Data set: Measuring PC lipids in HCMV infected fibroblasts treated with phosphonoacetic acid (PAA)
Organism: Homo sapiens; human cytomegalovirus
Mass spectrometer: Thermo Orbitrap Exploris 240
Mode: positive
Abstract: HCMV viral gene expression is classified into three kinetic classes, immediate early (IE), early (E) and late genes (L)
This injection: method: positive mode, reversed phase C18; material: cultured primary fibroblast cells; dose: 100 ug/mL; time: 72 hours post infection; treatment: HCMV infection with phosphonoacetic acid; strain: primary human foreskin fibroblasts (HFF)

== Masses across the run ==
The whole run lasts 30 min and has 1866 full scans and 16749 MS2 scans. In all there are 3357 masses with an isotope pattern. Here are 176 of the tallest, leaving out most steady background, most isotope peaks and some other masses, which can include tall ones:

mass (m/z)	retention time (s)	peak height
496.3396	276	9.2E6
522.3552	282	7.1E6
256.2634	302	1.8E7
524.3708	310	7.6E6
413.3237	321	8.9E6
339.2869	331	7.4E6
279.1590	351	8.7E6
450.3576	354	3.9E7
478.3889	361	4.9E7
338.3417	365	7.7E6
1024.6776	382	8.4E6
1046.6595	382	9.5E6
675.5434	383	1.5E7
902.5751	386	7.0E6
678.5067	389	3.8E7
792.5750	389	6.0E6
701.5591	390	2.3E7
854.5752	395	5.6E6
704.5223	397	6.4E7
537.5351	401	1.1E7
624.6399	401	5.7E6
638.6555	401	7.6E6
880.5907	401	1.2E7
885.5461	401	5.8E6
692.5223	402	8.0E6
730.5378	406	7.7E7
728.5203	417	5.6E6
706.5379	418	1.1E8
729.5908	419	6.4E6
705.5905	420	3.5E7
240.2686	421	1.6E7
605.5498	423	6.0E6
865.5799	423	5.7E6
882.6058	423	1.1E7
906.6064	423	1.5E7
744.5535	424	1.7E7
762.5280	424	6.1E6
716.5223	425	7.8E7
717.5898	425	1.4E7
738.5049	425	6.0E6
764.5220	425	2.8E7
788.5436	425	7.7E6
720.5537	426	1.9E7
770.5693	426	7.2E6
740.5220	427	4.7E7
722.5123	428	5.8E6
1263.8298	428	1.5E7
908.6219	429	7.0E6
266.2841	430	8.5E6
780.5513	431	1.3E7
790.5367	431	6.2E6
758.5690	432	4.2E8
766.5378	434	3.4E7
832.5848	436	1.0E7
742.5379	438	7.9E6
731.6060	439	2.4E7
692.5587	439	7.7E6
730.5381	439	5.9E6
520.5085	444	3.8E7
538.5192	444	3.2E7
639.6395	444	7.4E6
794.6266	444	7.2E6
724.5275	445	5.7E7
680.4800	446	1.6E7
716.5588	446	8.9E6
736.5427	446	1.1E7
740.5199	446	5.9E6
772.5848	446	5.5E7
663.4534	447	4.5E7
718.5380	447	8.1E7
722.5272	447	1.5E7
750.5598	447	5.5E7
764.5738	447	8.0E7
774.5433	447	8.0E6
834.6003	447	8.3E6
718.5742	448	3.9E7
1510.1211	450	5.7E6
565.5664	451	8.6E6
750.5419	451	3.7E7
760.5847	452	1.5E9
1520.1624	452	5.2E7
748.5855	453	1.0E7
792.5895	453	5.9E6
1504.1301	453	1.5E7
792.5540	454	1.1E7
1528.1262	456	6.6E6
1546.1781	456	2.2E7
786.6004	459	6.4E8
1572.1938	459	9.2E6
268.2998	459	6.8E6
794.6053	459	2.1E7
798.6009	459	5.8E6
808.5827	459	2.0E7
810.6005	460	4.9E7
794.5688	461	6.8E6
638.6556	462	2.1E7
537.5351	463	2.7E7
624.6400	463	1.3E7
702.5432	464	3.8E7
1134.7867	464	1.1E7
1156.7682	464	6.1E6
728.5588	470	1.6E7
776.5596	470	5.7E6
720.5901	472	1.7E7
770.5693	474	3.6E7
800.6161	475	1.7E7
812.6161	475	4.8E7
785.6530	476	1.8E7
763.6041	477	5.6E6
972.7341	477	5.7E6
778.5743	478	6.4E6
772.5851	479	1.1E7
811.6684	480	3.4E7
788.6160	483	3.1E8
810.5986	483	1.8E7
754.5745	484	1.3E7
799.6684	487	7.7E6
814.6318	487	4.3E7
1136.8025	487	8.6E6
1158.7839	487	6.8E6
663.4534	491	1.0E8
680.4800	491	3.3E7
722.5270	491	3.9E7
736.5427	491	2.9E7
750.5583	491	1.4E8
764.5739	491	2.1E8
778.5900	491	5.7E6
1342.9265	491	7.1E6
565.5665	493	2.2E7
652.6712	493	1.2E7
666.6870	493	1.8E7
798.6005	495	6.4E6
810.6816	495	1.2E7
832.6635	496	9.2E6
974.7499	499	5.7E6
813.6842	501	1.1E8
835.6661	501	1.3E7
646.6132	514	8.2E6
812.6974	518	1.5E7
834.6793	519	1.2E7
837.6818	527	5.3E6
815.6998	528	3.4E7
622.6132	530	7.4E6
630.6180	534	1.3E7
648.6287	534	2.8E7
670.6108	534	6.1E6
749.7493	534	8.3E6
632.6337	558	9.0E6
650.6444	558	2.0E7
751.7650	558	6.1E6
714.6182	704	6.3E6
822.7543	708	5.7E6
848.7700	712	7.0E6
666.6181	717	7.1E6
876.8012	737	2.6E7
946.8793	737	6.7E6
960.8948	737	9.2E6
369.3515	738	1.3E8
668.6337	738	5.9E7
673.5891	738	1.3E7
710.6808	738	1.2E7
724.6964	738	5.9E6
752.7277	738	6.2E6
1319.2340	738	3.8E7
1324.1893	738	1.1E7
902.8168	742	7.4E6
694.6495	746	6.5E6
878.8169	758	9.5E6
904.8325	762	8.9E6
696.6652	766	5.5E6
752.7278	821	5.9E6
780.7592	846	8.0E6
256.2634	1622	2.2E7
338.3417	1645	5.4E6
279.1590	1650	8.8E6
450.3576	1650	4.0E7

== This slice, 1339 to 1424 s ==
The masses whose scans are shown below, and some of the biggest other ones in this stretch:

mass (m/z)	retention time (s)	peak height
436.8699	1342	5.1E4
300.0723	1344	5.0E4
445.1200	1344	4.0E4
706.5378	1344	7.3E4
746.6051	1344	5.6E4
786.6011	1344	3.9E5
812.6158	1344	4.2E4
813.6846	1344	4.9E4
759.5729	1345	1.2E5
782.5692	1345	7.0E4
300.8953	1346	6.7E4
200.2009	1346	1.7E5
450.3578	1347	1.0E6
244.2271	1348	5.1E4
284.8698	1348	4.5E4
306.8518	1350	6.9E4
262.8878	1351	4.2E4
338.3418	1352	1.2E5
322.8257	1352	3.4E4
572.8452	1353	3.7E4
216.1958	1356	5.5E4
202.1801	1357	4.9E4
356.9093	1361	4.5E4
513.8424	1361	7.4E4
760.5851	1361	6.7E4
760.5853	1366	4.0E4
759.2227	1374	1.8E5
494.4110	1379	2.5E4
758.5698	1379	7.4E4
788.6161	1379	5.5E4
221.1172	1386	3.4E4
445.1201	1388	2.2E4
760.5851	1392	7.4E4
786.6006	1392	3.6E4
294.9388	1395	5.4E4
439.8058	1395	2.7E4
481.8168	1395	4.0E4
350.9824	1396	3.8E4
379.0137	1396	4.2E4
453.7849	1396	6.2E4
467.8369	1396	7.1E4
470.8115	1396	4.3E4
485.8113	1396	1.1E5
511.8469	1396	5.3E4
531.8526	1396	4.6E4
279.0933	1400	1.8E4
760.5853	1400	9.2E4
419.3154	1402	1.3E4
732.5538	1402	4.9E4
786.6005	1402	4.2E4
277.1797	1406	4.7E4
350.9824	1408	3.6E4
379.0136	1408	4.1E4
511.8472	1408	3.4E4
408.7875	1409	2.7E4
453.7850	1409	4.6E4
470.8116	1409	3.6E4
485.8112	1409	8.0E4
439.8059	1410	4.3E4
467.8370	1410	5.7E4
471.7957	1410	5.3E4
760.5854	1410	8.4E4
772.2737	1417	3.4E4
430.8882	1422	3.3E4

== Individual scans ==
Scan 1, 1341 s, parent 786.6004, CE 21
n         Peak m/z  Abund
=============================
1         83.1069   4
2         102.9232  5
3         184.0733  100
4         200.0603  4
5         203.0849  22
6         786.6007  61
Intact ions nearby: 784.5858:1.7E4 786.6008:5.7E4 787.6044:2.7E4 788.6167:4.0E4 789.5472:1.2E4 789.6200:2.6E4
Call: phosphatidylcholine; PC 36:2; C44H84NO8P; [M+H]+.
Assigned peaks:
- 184.0733 = C5H15NO4P+
- 203.0849 = C16H11+
- 786.6007 = precursor

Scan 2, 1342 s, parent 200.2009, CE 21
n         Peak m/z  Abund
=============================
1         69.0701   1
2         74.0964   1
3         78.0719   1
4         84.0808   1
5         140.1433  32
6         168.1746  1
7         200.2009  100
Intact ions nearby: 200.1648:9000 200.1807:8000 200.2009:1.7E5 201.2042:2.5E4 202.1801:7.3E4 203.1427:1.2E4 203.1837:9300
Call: The ion is C12H26NO+.
Assigned peaks:
- 140.1433 = C9H18N+
- 200.2009 = precursor

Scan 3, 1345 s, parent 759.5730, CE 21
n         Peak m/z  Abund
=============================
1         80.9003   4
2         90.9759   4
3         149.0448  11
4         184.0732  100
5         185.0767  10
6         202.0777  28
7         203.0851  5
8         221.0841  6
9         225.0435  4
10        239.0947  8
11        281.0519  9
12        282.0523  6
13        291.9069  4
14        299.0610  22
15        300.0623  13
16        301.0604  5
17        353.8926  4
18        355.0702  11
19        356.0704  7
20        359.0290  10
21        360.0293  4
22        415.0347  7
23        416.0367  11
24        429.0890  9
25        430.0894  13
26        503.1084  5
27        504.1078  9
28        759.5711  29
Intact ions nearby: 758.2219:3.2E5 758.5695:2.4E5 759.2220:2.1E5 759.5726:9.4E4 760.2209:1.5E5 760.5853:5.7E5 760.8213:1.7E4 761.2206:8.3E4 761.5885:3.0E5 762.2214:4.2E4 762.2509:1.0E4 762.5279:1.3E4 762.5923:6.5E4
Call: Likely the lipid PC 34:2 (C42H80NO8P, [M+H]+). The selected precursor is its M+1 isotope peak. The spectrum may be mixed.

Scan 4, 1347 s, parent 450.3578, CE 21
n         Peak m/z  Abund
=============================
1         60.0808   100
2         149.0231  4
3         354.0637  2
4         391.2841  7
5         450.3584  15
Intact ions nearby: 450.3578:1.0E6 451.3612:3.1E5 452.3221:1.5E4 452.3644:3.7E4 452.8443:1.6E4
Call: The ion is C27H48NO4+.
Assigned peaks:
- 60.0808 = C3H10N+
- 391.2841 = C24H39O4+
- 450.3584 = precursor

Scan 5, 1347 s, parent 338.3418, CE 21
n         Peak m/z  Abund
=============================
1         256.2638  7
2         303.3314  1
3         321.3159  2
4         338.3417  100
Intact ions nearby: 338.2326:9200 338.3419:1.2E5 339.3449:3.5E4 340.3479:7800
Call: The ion is C22H44NO+.
Possible structures for C22H43NO [M+H]+ (probability):
- N-cyclohexylhexadecanamide, CCCCCCCCCCCCCCCC(=O)NC1CCCCC1 (0.14)
- something else (0.86)
Assigned peaks:
- 256.2638 = C16H34NO+
- 321.3159 = C22H41O+
- 338.3417 = precursor

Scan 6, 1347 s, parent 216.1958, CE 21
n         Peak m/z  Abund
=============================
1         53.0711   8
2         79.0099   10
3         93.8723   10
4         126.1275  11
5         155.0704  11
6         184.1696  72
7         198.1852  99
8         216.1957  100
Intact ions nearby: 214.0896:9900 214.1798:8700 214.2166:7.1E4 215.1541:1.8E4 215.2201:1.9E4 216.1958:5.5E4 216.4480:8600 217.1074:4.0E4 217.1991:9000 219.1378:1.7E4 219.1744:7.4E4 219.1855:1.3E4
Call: C12H26NO2+; most likely C12H25NO2 as [M+H]+. No structure assigned.
Assigned peaks:
- 126.1275 = C8H16N+
- 184.1696 = C11H22NO+
- 198.1852 = C12H24NO+
- 216.1957 = precursor

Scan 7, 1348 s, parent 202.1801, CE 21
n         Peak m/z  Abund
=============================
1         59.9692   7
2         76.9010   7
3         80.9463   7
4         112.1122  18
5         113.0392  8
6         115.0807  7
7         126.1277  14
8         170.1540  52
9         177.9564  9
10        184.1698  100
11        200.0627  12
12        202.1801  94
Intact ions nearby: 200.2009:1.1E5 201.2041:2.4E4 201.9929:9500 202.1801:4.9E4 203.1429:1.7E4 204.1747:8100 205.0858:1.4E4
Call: C11H24NO2+; most likely C11H23NO2 as [M+H]+. No structure assigned.
Possible structures for C11H23NO2 [M+H]+ (probability):
- 11-aminoundecanoicacid, NCCCCCCCCCCC(=O)O (0.11)
- something else (0.89)
Assigned peaks:
- 112.1122 = C7H14N+
- 126.1277 = C8H16N+
- 170.1540 = C10H20NO+
- 184.1698 = C11H22NO+
- 202.1801 = precursor

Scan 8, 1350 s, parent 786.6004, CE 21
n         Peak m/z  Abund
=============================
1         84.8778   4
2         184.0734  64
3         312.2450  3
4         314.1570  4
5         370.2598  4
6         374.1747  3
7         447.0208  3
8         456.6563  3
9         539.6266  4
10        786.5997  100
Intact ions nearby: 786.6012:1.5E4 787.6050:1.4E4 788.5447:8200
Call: Lipid: PC 36:2 (C44H84NO8P, [M+H]+).
Assigned peaks:
- 184.0734 = C5H15NO4P+
- 370.2598 = C20H36NO5+
- 786.5997 = precursor

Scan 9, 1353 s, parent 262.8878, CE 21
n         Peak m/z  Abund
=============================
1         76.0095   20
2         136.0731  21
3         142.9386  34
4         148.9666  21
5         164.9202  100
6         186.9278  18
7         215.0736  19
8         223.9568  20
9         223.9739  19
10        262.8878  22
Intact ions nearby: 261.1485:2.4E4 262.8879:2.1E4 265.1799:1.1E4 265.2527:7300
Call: Likely inorganic or metal-containing ion.

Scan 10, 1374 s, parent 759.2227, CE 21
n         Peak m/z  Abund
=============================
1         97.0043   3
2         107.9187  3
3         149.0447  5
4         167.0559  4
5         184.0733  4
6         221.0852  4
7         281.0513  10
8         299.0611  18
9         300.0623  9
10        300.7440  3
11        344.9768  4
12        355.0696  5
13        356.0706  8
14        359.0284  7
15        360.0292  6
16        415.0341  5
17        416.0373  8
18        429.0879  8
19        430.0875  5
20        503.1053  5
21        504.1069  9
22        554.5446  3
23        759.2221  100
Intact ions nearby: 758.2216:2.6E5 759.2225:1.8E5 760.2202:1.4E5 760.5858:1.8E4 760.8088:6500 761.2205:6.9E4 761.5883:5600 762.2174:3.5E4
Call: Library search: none. Formula: undetermined.

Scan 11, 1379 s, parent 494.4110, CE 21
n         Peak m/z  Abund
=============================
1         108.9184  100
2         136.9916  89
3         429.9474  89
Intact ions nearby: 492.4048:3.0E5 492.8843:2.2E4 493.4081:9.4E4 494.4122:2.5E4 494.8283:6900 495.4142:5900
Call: Tentative composition C30H54NO4+. The selected precursor is its M+2 isotope peak.

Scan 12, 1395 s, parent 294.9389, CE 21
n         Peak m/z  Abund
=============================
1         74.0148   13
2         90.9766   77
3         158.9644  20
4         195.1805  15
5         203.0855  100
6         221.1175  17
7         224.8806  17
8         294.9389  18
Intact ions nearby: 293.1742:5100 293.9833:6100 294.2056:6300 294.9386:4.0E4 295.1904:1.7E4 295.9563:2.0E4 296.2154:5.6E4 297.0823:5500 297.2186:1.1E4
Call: Likely salt cluster ion.

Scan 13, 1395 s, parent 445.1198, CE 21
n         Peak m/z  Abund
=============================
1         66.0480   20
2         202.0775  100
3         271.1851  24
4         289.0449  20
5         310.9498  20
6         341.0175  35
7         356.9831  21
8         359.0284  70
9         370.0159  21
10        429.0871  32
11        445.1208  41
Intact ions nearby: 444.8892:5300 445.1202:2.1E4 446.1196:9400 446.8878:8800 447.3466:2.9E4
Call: Likely siloxane background ion.

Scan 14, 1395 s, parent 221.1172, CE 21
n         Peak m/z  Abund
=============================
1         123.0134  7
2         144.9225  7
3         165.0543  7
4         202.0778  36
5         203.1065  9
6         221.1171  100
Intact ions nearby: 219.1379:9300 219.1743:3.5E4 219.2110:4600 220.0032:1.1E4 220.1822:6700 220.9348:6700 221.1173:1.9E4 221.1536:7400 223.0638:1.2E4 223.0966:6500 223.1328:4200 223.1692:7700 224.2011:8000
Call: Tentative composition C13H17O3+.

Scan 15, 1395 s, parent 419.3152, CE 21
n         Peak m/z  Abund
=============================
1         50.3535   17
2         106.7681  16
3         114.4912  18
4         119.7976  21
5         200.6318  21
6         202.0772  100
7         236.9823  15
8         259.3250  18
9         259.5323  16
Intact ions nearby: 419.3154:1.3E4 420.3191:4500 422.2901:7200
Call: Tentative composition C26H43O4+. Some main peaks are unassigned, so the spectrum may be mixed.

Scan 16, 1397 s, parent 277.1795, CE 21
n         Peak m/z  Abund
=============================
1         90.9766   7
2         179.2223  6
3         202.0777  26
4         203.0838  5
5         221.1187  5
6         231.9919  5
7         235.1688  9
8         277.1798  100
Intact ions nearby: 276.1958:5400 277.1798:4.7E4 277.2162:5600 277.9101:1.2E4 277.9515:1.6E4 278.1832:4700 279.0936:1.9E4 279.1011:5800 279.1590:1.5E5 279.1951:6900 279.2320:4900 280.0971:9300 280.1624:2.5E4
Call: The ion is C17H25O3+. A better scan would help confirm this.

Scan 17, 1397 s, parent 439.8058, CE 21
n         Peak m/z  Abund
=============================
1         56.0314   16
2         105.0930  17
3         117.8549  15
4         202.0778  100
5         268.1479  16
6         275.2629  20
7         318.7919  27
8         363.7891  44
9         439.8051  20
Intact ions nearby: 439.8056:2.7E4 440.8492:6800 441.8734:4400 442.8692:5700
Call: Likely inorganic or metal-containing ion. A better scan would help confirm this.

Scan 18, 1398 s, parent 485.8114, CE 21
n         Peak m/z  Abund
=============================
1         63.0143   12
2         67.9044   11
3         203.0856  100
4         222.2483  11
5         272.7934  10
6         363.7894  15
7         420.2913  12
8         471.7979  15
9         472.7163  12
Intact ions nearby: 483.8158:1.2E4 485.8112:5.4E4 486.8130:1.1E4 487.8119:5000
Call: Likely inorganic or metal-containing ion. A better scan would help confirm this.

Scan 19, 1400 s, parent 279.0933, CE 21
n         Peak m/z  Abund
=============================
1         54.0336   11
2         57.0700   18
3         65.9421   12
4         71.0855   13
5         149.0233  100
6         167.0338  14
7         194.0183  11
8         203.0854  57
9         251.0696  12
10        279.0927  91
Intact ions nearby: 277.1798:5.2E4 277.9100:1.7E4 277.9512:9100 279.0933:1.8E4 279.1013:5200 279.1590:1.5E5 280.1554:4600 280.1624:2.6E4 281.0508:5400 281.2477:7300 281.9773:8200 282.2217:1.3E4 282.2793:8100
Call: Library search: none. Formula: undetermined. The spectrum may be mixed.

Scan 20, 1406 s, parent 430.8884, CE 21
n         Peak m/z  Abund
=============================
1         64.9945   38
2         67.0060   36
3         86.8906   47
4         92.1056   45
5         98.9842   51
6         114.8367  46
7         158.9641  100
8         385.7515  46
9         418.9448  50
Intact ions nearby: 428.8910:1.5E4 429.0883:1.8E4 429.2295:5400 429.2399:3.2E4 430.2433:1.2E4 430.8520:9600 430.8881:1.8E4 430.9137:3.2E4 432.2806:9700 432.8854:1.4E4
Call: Likely inorganic or metal-containing ion. The spectrum may be mixed.

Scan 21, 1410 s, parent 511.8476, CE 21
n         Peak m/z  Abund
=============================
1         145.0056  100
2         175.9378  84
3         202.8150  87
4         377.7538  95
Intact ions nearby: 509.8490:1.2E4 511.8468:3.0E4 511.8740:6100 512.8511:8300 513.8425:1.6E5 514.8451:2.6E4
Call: Likely inorganic or metal-containing ion.

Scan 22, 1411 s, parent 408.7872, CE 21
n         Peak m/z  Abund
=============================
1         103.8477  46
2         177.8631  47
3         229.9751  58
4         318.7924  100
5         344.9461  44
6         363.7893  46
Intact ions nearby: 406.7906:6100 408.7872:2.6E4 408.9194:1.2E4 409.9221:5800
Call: Likely inorganic or metal-containing ion.

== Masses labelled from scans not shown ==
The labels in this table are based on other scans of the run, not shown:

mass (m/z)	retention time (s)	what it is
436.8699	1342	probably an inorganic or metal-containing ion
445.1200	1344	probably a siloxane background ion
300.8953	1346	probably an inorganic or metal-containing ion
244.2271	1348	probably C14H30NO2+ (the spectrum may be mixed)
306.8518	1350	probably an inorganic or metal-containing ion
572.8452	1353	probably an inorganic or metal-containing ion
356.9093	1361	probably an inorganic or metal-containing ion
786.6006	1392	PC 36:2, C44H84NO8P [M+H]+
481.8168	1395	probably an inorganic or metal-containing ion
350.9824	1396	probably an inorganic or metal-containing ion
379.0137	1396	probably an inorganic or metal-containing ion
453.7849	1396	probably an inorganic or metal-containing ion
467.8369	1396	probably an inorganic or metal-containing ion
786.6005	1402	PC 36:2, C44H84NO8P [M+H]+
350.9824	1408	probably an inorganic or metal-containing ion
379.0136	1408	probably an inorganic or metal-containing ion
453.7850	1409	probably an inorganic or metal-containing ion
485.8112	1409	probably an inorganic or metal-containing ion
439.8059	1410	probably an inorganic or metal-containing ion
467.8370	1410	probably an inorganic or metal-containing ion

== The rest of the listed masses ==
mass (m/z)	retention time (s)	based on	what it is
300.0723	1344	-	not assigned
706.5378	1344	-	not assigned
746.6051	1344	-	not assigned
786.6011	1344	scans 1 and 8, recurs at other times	PC 36:2, C44H84NO8P [M+H]+ (perhaps background, or a peak's tail)
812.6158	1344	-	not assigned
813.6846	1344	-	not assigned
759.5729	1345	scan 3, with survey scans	probably an isotope peak of 758.5695
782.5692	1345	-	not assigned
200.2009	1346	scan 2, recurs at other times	C12H26NO+ (perhaps background, or a peak's tail)
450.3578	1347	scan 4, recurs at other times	C27H48NO4+ (perhaps background, or a peak's tail)
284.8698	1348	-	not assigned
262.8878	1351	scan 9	probably an inorganic or metal-containing ion
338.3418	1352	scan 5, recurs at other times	C22H44NO+ (perhaps background, or a peak's tail)
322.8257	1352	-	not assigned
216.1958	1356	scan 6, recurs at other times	probably C12H25NO2 [M+H]+ (perhaps background, or a peak's tail)
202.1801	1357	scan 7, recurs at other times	probably C11H23NO2 [M+H]+ (perhaps background, or a peak's tail)
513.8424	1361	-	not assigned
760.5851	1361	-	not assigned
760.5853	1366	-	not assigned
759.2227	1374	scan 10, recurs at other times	not assigned (perhaps background, or a peak's tail)
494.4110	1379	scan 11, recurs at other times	perhaps an isotope peak of C30H54NO4+ (perhaps background, or a peak's tail)
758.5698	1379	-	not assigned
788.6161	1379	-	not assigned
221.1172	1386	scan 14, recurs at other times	tentatively C13H17O3+ (perhaps background, or a peak's tail)
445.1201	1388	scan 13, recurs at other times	probably a siloxane background ion (perhaps background, or a peak's tail)
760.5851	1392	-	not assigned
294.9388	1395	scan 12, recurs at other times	probably a salt cluster ion (perhaps background, or a peak's tail)
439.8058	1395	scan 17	probably an inorganic or metal-containing ion
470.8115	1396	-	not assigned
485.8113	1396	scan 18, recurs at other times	probably an inorganic or metal-containing ion (perhaps background, or a peak's tail)
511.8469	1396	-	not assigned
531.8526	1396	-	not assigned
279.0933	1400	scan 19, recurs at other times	not assigned (perhaps background, or a peak's tail)
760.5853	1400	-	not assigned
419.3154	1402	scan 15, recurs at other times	tentatively C26H43O4+ (the spectrum may be mixed) (perhaps background, or a peak's tail)
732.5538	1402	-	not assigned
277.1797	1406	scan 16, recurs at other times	probably C17H25O3+ (perhaps background, or a peak's tail)
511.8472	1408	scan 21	probably an inorganic or metal-containing ion
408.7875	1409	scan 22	probably an inorganic or metal-containing ion
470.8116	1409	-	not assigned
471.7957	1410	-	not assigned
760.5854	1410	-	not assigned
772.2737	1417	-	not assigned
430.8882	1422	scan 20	probably an inorganic or metal-containing ion